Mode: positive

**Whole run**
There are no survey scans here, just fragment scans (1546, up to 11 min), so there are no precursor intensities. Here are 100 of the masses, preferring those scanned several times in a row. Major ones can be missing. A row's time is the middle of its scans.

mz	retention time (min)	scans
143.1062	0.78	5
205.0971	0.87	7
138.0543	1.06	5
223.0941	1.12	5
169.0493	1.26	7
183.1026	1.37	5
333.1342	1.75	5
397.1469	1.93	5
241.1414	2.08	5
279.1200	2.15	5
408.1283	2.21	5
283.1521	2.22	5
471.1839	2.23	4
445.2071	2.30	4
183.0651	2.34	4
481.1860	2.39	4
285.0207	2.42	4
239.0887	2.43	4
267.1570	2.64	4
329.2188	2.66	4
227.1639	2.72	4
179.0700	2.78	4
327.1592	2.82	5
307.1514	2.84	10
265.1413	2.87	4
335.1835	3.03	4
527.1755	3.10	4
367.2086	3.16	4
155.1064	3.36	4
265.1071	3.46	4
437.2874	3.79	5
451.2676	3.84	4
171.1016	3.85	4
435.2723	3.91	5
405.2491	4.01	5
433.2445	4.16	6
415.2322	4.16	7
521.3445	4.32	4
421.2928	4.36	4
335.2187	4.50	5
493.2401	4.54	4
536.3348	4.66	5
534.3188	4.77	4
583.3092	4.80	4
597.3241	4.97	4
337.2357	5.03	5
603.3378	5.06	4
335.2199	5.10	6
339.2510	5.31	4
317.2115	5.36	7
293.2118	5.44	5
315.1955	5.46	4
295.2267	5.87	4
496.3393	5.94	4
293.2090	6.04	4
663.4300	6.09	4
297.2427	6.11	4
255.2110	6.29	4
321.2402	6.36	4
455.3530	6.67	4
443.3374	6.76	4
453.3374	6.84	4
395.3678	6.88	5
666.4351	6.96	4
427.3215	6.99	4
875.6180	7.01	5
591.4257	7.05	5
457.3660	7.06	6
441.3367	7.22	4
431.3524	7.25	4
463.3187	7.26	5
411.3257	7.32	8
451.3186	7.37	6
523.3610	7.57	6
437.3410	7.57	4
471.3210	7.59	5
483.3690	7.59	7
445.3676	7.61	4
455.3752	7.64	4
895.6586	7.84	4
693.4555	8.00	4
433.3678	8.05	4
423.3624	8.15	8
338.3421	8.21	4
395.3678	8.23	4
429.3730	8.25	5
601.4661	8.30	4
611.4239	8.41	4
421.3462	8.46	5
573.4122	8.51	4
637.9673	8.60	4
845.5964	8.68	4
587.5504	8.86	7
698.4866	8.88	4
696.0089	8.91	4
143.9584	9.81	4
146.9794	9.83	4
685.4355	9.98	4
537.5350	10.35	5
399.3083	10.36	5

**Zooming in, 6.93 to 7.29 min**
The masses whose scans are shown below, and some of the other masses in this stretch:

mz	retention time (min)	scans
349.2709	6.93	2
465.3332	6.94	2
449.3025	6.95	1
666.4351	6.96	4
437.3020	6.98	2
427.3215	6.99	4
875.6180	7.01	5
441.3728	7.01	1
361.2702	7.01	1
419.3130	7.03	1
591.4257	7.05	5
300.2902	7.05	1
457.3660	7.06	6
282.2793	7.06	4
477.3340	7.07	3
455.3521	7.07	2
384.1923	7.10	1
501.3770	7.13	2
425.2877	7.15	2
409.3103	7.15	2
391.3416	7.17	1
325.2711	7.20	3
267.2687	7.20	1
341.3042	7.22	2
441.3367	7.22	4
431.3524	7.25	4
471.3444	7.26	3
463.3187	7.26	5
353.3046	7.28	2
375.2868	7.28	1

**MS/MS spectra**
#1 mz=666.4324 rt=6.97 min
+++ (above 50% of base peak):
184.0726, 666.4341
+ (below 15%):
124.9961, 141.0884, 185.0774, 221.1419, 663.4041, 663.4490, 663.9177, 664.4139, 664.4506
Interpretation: A weak lead: PC 25:1;O2, C33H64NO10P, [M+H]+.
Assigned peaks:
666.4341: C33H65NO10P+ (precursor)
184.0726: C5H15NO4P+

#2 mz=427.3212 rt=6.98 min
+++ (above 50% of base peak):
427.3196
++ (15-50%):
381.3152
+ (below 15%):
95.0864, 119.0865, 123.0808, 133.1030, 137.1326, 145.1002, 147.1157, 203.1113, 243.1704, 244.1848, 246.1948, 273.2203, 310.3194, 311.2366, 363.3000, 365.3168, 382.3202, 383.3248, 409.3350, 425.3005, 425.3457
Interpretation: Composition C28H43O3+; not identified further.
Assigned peaks:
427.3196: C28H43O3+ (precursor)
381.3152: C27H41O+ loss of CH2O2
311.2366: C22H31O+ loss of C6H12O2
273.2203: C19H29O+ loss of C9H14O2
147.1157: C11H15+
145.1002: C11H13+
137.1326: C10H17+
123.0808: C8H11O+

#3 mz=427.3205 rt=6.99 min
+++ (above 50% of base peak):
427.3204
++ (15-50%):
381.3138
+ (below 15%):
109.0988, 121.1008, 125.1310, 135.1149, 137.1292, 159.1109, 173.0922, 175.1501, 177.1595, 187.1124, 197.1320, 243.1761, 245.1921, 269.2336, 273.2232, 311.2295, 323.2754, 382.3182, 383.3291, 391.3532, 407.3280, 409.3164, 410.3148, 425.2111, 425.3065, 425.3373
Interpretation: Composition C28H43O3+; not identified further.
Assigned peaks:
427.3204: C28H43O3+ (precursor)
383.3291: C27H43O+ loss of CO2
381.3138: C27H41O+ loss of CH2O2
197.1320: C15H17+
187.1124: C13H15O+
121.1008: C9H13+

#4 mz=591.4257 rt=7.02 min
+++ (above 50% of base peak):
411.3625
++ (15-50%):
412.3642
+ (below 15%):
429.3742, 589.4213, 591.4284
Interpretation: Ion C35H59O7+, likely [M+H]+ of C35H58O7; structure open.
Assigned peaks:
591.4284: C35H59O7+ (precursor)
411.3625: C29H47O+ loss of C6H12O6
Ranked candidates for C35H58O7 [M+H]+:
CCC(CCC(C)C1CCC2C3C(=O)C=C4CC(OC5OC(CO)C(O)C(O)C5O)CCC4(C)C3CCC12C)C(C)C 47%
none of these 53%

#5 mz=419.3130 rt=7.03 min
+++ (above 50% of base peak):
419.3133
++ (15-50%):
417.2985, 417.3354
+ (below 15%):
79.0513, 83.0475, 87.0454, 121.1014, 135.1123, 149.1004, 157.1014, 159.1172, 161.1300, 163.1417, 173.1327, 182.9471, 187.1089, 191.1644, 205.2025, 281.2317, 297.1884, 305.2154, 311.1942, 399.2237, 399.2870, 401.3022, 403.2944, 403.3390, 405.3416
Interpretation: Tentative composition C24H44NaO4+.

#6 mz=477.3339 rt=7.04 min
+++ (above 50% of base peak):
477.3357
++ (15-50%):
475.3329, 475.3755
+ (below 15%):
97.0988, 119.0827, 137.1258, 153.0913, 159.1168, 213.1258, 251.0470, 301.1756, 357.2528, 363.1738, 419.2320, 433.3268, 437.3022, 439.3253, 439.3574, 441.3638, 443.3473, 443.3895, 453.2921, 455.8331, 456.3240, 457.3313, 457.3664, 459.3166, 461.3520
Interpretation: Tentative composition C30H46NaO3+. This scan alone may not settle the call.

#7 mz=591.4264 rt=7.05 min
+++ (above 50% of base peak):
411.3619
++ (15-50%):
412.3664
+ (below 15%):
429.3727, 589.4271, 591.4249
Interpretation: Ion C35H59O7+, likely [M+H]+ of C35H58O7; structure open.
Assigned peaks:
591.4249: C35H59O7+ (precursor)
429.3727: C29H49O2+ loss of C6H10O5
411.3619: C29H47O+ loss of C6H12O6
Ranked candidates for C35H58O7 [M+H]+:
CCC(CCC(C)C1CCC2C3C(=O)C=C4CC(OC5OC(CO)C(O)C(O)C5O)CCC4(C)C3CCC12C)C(C)C 47%
none of these 53%

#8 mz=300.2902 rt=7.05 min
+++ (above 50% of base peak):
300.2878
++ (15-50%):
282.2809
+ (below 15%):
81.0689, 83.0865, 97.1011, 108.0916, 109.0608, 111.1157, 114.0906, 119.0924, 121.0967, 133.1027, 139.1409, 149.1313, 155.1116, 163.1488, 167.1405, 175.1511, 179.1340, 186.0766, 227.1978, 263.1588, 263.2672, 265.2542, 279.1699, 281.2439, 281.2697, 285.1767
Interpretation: Composition C18H38NO2+; not identified further.

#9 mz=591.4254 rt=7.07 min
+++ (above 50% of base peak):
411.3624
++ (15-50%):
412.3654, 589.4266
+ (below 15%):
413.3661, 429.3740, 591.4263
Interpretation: Ion C35H59O7+, likely [M+H]+ of C35H58O7; structure open.
Assigned peaks:
591.4263: C35H59O7+ (precursor)
411.3624: C29H47O+ loss of C6H12O6
Ranked candidates for C35H58O7 [M+H]+:
CCC(CCC(C)C1CCC2C3C(=O)C=C4CC(OC5OC(CO)C(O)C(O)C5O)CCC4(C)C3CCC12C)C(C)C 47%
none of these 53%

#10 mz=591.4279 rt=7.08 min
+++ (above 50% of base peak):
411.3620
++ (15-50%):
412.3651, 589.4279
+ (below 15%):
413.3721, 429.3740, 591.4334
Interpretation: Ion C35H59O7+, likely [M+H]+ of C35H58O7; structure open.
Assigned peaks:
429.3740: C29H49O2+ loss of C6H10O5
411.3620: C29H47O+ loss of C6H12O6
Ranked candidates for C35H58O7 [M+H]+:
CCC(CCC(C)C1CCC2C3C(=O)C=C4CC(OC5OC(CO)C(O)C(O)C5O)CCC4(C)C3CCC12C)C(C)C 47%
none of these 53%

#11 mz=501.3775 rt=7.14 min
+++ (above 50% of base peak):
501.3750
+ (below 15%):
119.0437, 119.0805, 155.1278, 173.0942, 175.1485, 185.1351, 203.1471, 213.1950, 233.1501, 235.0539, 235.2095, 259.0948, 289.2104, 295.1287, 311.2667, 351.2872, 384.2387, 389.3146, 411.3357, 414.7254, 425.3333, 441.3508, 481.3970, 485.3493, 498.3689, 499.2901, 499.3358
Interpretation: Tentative composition C26H54NaO7+. This ion alone may not settle the call.

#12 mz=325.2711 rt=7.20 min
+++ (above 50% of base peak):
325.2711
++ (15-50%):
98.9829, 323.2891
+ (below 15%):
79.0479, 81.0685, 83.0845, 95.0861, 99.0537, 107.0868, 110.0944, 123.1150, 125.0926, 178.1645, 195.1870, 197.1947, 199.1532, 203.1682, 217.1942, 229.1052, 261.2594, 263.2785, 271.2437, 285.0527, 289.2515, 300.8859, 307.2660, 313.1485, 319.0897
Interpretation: Composition C18H38NaO3+; not identified further. This ion alone may not settle the call.

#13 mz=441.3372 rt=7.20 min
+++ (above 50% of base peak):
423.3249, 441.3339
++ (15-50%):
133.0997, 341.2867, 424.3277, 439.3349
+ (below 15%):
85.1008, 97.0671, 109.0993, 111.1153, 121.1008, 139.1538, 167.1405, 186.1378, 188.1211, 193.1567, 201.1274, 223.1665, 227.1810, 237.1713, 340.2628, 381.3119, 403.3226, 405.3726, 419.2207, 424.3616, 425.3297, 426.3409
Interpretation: Tentative composition C29H45O3+.

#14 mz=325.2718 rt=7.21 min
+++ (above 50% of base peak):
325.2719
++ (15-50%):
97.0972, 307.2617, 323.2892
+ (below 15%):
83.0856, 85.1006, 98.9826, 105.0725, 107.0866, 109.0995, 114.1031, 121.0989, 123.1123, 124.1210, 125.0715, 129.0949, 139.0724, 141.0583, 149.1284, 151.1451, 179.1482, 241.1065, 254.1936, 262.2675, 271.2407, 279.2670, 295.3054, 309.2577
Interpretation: Composition C18H38NaO3+; not identified further. This ion alone may not settle the call.

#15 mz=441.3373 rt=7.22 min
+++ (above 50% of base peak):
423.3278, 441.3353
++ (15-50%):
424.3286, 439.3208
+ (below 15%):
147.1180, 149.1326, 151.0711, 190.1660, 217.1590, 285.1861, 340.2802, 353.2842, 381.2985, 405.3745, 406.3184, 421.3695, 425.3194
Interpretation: Tentative composition C29H45O3+.

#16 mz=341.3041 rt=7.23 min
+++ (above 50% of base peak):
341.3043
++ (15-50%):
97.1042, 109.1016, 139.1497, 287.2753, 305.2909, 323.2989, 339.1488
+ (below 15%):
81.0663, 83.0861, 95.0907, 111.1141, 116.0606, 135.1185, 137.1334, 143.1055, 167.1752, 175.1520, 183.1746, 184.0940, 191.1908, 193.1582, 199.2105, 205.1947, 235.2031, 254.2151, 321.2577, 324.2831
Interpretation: Composition C21H41O3+; not identified further. This scan alone may not settle the call.

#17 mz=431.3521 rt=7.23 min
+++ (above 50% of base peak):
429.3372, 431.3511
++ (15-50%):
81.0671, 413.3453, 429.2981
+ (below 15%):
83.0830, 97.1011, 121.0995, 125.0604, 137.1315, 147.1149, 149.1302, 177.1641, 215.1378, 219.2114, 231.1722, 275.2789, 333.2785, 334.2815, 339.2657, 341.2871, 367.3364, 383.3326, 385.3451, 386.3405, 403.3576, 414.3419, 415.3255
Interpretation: Composition C28H47O3+; not identified further.

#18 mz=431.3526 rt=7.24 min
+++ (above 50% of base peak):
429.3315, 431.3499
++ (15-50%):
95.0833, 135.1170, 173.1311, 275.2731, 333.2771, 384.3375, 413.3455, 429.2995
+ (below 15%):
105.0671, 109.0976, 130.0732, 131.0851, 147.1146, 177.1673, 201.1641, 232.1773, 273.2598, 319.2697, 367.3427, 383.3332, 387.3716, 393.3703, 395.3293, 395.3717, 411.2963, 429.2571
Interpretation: Tentative composition C28H47O3+.

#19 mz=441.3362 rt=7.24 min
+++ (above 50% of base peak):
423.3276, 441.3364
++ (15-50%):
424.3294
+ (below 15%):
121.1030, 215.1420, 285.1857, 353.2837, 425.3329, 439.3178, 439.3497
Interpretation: Composition C29H45O3+; not identified further. This scan alone may not settle the call.

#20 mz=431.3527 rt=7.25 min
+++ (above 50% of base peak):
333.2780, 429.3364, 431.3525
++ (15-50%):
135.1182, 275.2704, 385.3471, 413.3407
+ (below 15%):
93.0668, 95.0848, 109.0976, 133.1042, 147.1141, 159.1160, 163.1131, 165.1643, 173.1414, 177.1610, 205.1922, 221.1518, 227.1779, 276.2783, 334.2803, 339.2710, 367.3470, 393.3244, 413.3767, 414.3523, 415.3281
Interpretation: Composition C28H47O3+; not identified further.

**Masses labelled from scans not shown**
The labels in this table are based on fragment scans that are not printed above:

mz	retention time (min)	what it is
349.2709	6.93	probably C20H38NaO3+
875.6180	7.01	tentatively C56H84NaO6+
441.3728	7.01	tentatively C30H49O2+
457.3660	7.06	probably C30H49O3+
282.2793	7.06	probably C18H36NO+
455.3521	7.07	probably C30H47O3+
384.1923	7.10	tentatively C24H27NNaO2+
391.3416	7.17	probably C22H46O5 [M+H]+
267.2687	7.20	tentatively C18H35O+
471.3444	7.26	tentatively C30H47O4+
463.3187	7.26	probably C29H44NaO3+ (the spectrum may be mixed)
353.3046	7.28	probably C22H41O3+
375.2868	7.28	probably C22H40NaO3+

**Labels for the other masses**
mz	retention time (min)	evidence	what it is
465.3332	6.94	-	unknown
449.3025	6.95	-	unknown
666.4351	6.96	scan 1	tentatively PC 25:1;O2, C33H64NO10P [M+H]+
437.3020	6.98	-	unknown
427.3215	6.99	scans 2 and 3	C28H43O3+
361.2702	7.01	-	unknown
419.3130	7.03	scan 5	tentatively C24H44NaO4+
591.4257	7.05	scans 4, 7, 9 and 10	probably C35H58O7 [M+H]+
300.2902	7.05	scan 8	probably C18H38NO2+
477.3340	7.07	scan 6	tentatively C30H46NaO3+
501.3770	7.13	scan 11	tentatively C26H54NaO7+
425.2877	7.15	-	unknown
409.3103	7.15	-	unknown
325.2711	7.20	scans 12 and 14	probably C18H38NaO3+
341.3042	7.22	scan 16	probably C21H41O3+
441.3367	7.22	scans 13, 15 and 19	tentatively C29H45O3+
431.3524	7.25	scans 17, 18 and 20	probably C28H47O3+